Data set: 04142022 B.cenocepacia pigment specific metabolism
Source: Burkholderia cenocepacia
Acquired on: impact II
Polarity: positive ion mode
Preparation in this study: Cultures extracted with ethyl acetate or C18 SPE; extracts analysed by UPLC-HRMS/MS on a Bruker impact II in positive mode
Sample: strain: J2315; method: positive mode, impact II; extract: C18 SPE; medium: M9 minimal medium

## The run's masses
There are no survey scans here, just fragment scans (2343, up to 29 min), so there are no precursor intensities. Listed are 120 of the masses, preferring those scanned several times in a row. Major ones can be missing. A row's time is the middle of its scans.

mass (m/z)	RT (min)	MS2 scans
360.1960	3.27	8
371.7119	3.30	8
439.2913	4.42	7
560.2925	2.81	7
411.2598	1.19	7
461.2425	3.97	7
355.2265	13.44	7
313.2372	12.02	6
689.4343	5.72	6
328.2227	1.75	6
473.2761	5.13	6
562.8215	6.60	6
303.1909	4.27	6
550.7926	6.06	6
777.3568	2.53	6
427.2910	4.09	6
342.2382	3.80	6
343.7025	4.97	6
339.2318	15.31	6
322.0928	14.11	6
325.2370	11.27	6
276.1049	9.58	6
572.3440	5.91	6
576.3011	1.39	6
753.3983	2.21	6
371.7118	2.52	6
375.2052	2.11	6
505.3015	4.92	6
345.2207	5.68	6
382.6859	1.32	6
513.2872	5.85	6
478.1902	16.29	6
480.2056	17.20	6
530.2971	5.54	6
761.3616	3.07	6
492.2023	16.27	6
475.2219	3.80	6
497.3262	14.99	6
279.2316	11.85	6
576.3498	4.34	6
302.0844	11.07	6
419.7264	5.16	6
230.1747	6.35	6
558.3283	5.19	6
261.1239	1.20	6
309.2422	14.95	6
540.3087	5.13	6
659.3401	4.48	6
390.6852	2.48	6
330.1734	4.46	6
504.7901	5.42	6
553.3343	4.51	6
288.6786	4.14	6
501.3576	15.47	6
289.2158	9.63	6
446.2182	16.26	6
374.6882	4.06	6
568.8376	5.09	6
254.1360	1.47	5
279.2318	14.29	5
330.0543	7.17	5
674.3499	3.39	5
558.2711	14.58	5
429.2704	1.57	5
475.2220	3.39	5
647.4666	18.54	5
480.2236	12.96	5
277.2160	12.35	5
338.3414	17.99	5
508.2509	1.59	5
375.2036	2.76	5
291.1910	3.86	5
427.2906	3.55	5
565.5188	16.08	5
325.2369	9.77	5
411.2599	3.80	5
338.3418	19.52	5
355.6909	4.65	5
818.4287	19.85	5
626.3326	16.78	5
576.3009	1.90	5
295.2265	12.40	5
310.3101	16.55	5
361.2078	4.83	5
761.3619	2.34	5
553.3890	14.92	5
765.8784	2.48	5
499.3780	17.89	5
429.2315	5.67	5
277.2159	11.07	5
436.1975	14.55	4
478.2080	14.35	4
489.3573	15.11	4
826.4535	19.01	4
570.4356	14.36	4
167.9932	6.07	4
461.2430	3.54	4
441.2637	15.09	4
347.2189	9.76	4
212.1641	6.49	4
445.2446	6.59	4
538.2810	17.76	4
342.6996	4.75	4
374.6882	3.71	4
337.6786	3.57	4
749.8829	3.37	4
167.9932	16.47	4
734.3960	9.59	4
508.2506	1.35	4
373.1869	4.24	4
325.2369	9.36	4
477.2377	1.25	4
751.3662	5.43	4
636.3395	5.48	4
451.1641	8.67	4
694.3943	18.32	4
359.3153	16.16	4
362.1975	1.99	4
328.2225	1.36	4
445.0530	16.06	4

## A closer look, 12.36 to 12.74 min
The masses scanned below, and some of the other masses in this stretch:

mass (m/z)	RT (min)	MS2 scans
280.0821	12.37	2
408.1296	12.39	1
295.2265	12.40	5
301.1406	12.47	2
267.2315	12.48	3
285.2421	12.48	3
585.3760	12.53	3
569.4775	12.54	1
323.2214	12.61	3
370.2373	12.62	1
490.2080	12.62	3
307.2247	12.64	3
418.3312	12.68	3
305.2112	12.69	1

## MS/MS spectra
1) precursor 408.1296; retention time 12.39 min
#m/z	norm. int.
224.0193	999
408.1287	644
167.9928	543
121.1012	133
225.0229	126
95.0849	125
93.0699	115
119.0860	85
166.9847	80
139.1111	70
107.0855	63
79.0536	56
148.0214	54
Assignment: Fragments with one fitting formula: 139.1111 C9H15O+, 121.1012 C9H13+, 107.0855 C8H11+, 95.0849 C7H11+, 93.0699 C7H9+, 79.0536 C6H7+. No formula scored well. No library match.

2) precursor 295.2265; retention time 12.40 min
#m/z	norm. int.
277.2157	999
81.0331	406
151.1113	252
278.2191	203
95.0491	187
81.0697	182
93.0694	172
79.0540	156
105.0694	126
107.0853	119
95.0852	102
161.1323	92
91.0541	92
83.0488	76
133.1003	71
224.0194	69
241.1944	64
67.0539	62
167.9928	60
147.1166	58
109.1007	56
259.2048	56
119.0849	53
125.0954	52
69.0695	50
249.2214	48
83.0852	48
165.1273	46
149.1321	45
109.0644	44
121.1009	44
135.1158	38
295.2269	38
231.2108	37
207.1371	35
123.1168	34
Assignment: A weak lead: FA 18:3;O, C18H30O3, [M+H]+. (p = 0.55).
Annotated peaks: 295.2269 C18H31O3+ (precursor) | 277.2157 C18H29O2+ (H2O lost) | 259.2048 C18H27O+ (2 H2O lost) | 249.2214 C17H29O+ (CH2O2 lost) | 241.1944 C18H25+ (3 H2O lost) | 165.1273 C11H17O+ | 161.1323 C12H17+ | 151.1113 C10H15O+ | 149.1321 C11H17+ | 147.1166 C11H15+ | 133.1003 C10H13+ | 125.0954 C8H13O+ | 121.1009 C9H13+ | 119.0849 C9H11+ | 109.1007 C8H13+ | 109.0644 C7H9O+ | 107.0853 C8H11+ | 105.0694 C8H9+ | 95.0852 C7H11+ | 95.0491 C6H7O+ | 93.0694 C7H9+ | 91.0541 C7H7+ | 83.0852 C6H11+ | 83.0488 C5H7O+ | 81.0697 C6H9+ | 81.0331 C5H5O+ | 79.0540 C6H7+ | 69.0695 C5H9+ | 67.0539 C5H7+

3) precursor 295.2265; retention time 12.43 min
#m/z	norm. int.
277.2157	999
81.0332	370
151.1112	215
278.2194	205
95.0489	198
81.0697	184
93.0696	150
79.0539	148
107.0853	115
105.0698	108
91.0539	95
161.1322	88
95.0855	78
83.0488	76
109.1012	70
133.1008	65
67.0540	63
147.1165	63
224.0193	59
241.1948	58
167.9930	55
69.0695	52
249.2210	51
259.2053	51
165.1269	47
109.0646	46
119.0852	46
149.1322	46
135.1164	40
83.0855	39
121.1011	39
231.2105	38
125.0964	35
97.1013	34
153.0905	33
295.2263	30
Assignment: A weak lead: FA 18:3;O, C18H30O3, [M+H]+. (p = 0.55).
Annotated peaks: 295.2263 C18H31O3+ (precursor) | 277.2157 C18H29O2+ (H2O lost) | 259.2053 C18H27O+ (2 H2O lost) | 249.2210 C17H29O+ (CH2O2 lost) | 241.1948 C18H25+ (3 H2O lost) | 165.1269 C11H17O+ | 161.1322 C12H17+ | 151.1112 C10H15O+ | 149.1322 C11H17+ | 147.1165 C11H15+ | 135.1164 C10H15+ | 133.1008 C10H13+ | 119.0852 C9H11+ | 109.1012 C8H13+ | 109.0646 C7H9O+ | 107.0853 C8H11+ | 105.0698 C8H9+ | 95.0855 C7H11+ | 95.0489 C6H7O+ | 93.0696 C7H9+ | 91.0539 C7H7+ | 83.0488 C5H7O+ | 81.0697 C6H9+ | 81.0332 C5H5O+ | 79.0539 C6H7+ | 69.0695 C5H9+ | 67.0540 C5H7+

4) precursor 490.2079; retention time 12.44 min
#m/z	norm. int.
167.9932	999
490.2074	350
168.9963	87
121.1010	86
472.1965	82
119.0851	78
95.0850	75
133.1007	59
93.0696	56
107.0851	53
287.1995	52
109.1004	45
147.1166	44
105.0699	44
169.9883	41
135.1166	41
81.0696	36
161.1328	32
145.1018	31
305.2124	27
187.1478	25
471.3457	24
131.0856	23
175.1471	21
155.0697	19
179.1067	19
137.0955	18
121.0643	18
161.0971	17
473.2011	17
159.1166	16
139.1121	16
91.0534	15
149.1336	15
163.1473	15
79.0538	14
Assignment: Fragments with one fitting formula: 133.1007 C10H13+, 121.1010 C9H13+, 119.0851 C9H11+, 107.0851 C8H11+, 95.0850 C7H11+, 93.0696 C7H9+. No formula scored well. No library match.

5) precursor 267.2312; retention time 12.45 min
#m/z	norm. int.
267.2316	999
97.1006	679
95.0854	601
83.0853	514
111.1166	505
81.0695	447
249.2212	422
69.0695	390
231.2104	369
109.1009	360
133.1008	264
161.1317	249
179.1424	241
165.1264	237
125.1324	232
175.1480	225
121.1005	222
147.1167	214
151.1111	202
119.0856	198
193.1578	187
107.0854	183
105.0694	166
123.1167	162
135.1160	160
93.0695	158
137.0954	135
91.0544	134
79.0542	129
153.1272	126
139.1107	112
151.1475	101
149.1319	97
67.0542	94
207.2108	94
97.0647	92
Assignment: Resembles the [M+H]+ spectrum of FA 18:2 (m/z 281.2475); the precursor differs by -CH2. 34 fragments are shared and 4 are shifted. That gives C17H30O2 ([M+H]+). Suggests one CH2 fewer (demethylated form or lower homolog). The formula is firmer than the structure.
Annotated peaks: 267.2316 C17H31O2+ (precursor) | 249.2212 C17H29O+ (H2O lost) | 231.2104 C17H27+ (2 H2O lost) | 207.2108 C15H27+ (C2H4O2 lost) | 193.1578 C13H21O+ (C4H10O lost) | 179.1424 C12H19O+ (C5H12O lost) | 165.1264 C11H17O+ | 153.1272 C10H17O+ | 151.1475 C11H19+ | 151.1111 C10H15O+ | 149.1319 C11H17+ | 139.1107 C9H15O+ | 137.0954 C9H13O+ | 135.1160 C10H15+ | 133.1008 C10H13+ | 125.1324 C9H17+ | 123.1167 C9H15+ | 121.1005 C9H13+ | 119.0856 C9H11+ | 111.1166 C8H15+ | 109.1009 C8H13+ | 107.0854 C8H11+ | 105.0694 C8H9+ | 97.1006 C7H13+ | 97.0647 C6H9O+ | 95.0854 C7H11+ | 93.0695 C7H9+ | 91.0544 C7H7+ | 83.0853 C6H11+ | 81.0695 C6H9+ | 79.0542 C6H7+ | 69.0695 C5H9+ | 67.0542 C5H7+

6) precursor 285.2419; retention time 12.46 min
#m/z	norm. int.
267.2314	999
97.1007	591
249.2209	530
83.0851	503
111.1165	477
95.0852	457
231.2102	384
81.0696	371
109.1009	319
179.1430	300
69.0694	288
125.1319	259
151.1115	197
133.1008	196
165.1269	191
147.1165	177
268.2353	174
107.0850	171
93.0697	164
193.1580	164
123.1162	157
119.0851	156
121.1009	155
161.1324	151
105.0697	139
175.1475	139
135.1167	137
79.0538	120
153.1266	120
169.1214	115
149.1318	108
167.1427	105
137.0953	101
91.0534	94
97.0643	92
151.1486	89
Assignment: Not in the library, but it fragments like 16-hydroxypalmitic acid (O=C(O)CCCCCCCCCCCCCCCO) offset by +12.0000 = +C. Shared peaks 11, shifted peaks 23. Ion C17H33O3+, neutral C17H32O3. The scaffold is a hypothesis.
Annotated peaks: 267.2314 C17H31O2+ (H2O lost) | 249.2209 C17H29O+ (2 H2O lost) | 231.2102 C17H27+ (3 H2O lost) | 169.1214 C10H17O2+ | 167.1427 C11H19O+ | 153.1266 C10H17O+ | 151.1115 C10H15O+ | 149.1318 C11H17+ | 147.1165 C11H15+ | 137.0953 C9H13O+ | 135.1167 C10H15+ | 133.1008 C10H13+ | 125.1319 C9H17+ | 123.1162 C9H15+ | 121.1009 C9H13+ | 119.0851 C9H11+ | 111.1165 C8H15+ | 109.1009 C8H13+ | 107.0850 C8H11+ | 105.0697 C8H9+ | 97.1007 C7H13+ | 97.0643 C6H9O+ | 95.0852 C7H11+ | 93.0697 C7H9+ | 91.0534 C7H7+ | 83.0851 C6H11+ | 81.0696 C6H9+ | 79.0538 C6H7+ | 69.0694 C5H9+

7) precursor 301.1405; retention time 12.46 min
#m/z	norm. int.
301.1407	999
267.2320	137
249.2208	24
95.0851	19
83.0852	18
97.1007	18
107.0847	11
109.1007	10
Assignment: Fragments with one fitting formula: 109.1007 C8H13+, 107.0847 C8H11+, 97.1007 C7H13+, 95.0851 C7H11+, 83.0852 C6H11+. No formula scored well. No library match.

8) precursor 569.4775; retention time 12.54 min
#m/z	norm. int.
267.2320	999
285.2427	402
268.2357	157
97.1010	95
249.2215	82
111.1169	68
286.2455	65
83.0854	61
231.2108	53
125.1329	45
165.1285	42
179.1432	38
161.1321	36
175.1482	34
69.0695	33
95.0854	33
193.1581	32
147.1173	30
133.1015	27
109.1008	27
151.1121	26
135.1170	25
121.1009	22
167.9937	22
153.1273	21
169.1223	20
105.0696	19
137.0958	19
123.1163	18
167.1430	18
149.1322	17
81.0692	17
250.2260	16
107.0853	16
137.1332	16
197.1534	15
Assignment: Best ion formula, uncertain: C34H65O6+. (p = 0.69).
Annotated peaks: 285.2427 C17H33O3+ | 267.2320 C17H31O2+ | 249.2215 C17H29O+ | 231.2108 C17H27+ | 125.1329 C9H17+ | 111.1169 C8H15+ | 97.1010 C7H13+ | 83.0854 C6H11+

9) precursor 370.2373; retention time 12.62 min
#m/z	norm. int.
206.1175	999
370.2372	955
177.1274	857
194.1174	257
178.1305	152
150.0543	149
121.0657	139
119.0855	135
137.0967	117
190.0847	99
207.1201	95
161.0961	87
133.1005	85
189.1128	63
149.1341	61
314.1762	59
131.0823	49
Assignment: Composition C23H32NO3+; not identified further. (p = 0.95).
Annotated peaks: 370.2372 C23H32NO3+ (precursor) | 206.1175 C12H16NO2+ | 194.1174 C11H16NO2+ | 177.1274 C12H17O+ | 161.0961 C11H13O+ | 150.0543 C8H8NO2+ | 137.0967 C9H13O+ | 133.1005 C10H13+ | 119.0855 C9H11+

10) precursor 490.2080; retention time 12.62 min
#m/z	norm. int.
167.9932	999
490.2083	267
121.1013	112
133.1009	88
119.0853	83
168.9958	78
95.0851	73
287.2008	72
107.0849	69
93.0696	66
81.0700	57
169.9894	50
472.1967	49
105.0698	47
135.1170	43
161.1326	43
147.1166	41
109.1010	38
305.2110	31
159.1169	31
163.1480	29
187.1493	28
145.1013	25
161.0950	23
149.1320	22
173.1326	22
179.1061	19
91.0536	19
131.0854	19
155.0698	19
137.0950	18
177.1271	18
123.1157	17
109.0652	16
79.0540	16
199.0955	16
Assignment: Fragments with one fitting formula: 133.1009 C10H13+, 121.1013 C9H13+, 119.0853 C9H11+, 107.0849 C8H11+, 95.0851 C7H11+, 93.0696 C7H9+, 81.0700 C6H9+. No formula scored well. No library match.

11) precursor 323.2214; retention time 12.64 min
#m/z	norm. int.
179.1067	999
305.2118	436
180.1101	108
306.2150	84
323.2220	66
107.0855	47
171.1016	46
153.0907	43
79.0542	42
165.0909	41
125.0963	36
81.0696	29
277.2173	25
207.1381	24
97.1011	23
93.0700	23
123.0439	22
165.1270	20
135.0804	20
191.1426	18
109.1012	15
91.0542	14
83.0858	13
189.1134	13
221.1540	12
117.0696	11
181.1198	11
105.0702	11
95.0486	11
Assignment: C19H31O4+; most likely C19H30O4 as [M+H]+. No structure assigned. (p = 0.92). Likely class: Fatty Acyls.
Annotated peaks: 323.2220 C19H31O4+ (precursor) | 179.1067 C11H15O2+ | 171.1016 C9H15O3+ | 165.0909 C10H13O2+ | 153.0907 C9H13O2+ | 107.0855 C8H11+ | 79.0542 C6H7+

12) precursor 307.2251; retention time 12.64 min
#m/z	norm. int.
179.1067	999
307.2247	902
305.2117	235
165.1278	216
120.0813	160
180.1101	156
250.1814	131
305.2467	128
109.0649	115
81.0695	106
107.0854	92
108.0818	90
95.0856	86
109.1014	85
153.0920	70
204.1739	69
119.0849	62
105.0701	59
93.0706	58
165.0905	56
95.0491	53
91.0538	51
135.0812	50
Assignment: Fragments with one fitting formula: 119.0849 C9H11+, 109.1014 C8H13+, 109.0649 C7H9O+, 107.0854 C8H11+, 105.0701 C8H9+, 95.0856 C7H11+, 95.0491 C6H7O+, 91.0538 C7H7+, 81.0695 C6H9+. Tentative formulas, best first: C19H31O3+ 0.15. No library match.

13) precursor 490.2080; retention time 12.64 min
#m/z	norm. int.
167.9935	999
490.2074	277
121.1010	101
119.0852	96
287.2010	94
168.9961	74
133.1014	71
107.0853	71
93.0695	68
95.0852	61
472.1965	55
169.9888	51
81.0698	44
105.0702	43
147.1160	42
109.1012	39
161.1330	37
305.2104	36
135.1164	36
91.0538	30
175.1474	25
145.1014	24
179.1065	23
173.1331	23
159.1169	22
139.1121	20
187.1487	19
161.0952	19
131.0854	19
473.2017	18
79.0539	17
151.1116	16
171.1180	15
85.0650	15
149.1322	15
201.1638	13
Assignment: Fragments with one fitting formula: 133.1014 C10H13+, 121.1010 C9H13+, 119.0852 C9H11+, 107.0853 C8H11+, 95.0852 C7H11+, 93.0695 C7H9+. No formula scored well. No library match.

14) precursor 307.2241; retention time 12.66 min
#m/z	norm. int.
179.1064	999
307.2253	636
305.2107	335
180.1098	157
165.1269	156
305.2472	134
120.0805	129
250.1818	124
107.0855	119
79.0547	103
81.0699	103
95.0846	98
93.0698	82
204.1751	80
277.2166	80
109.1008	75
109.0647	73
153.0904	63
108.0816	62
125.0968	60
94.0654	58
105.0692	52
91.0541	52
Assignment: Fragments with one fitting formula: 109.1008 C8H13+, 107.0855 C8H11+, 105.0692 C8H9+, 94.0654 C6H8N+, 93.0698 C7H9+, 91.0541 C7H7+, 81.0699 C6H9+, 79.0547 C6H7+. No formula scored well. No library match.

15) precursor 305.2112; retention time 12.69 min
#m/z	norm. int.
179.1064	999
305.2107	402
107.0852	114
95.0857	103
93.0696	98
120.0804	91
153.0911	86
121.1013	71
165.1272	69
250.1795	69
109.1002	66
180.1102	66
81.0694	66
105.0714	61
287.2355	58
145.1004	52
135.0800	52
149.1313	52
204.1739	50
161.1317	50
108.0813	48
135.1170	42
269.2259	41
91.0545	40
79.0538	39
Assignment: Appears at about the same time as scan 11, and together they fit one molecule, C19H30O4, as [M+H]+ there and [M+H-H2O]+ here. The ion is then C19H29O3+.
Possible structures for C19H28O3 [M+H]+ (probability): 11-Ketoandrosterone, CC12CC(=O)C3C(CCC4CC(O)CCC43C)C1CCC2=O (0.07) | Cannabiglendol, CCCc1cc(O)c2c(c1)OC1(C)CCC(C(C)(C)O)C2C1 (0.04) | not listed (0.89)
Annotated peaks: 305.2107 C19H29O3+ (precursor) | 179.1064 C11H15O2+ | 165.1272 C11H17O+ | 161.1317 C12H17+ | 153.0911 C9H13O2+ | 149.1313 C11H17+ | 145.1004 C11H13+ | 135.1170 C10H15+ | 135.0800 C9H11O+ | 121.1013 C9H13+ | 109.1002 C8H13+ | 107.0852 C8H11+ | 95.0857 C7H11+ | 93.0696 C7H9+ | 91.0545 C7H7+ | 81.0694 C6H9+

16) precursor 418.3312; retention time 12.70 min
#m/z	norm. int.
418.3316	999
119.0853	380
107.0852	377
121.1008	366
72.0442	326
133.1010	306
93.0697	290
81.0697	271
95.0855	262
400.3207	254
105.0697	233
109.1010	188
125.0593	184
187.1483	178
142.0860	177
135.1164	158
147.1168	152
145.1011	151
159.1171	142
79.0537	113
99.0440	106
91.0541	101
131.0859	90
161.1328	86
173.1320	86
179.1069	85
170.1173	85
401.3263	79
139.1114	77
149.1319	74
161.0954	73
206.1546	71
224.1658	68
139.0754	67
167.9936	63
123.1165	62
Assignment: Composition C26H44NO3+; not identified further. (p = 1.00).
Annotated peaks: 418.3316 C26H44NO3+ (precursor) | 400.3207 C26H42NO2+ (H2O lost) | 187.1483 C14H19+ | 179.1069 C11H15O2+ | 173.1320 C13H17+ | 170.1173 C9H16NO2+ | 161.1328 C12H17+ | 161.0954 C11H13O+ | 159.1171 C12H15+ | 149.1319 C11H17+ | 147.1168 C11H15+ | 145.1011 C11H13+ | 142.0860 C7H12NO2+ | 139.1114 C9H15O+ | 139.0754 C8H11O2+ | 135.1164 C10H15+ | 133.1010 C10H13+ | 131.0859 C10H11+ | 125.0593 C7H9O2+ | 123.1165 C9H15+ | 121.1008 C9H13+ | 119.0853 C9H11+ | 109.1010 C8H13+ | 107.0852 C8H11+ | 105.0697 C8H9+ | 99.0440 C5H7O2+ | 95.0855 C7H11+ | 93.0697 C7H9+ | 91.0541 C7H7+ | 81.0697 C6H9+ | 79.0537 C6H7+ | 72.0442 C3H6NO+

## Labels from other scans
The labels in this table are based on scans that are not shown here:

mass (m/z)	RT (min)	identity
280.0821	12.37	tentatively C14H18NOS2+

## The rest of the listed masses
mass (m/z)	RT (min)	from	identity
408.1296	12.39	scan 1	unassigned
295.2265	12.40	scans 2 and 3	tentatively FA 18:3;O, C18H30O3 [M+H]+
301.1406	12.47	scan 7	unassigned
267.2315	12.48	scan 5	probably C17H30O2 [M+H]+
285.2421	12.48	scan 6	C17H33O3+
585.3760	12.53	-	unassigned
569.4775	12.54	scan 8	tentatively C34H65O6+
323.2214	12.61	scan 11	probably C19H30O4 [M+H]+
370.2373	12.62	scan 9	C23H32NO3+
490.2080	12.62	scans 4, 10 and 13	unassigned
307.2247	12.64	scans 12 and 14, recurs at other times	unassigned (perhaps background, or a peak's tail)
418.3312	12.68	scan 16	C26H44NO3+
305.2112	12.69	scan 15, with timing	probably [M+H-H2O]+ of the molecule that gives 323.2214 (C19H30O4)

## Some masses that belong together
- At 12.61 min, 2 masses probably come from one molecule, C19H30O4: 323.2214 [M+H]+ and 305.2112 [M+H-H2O]+.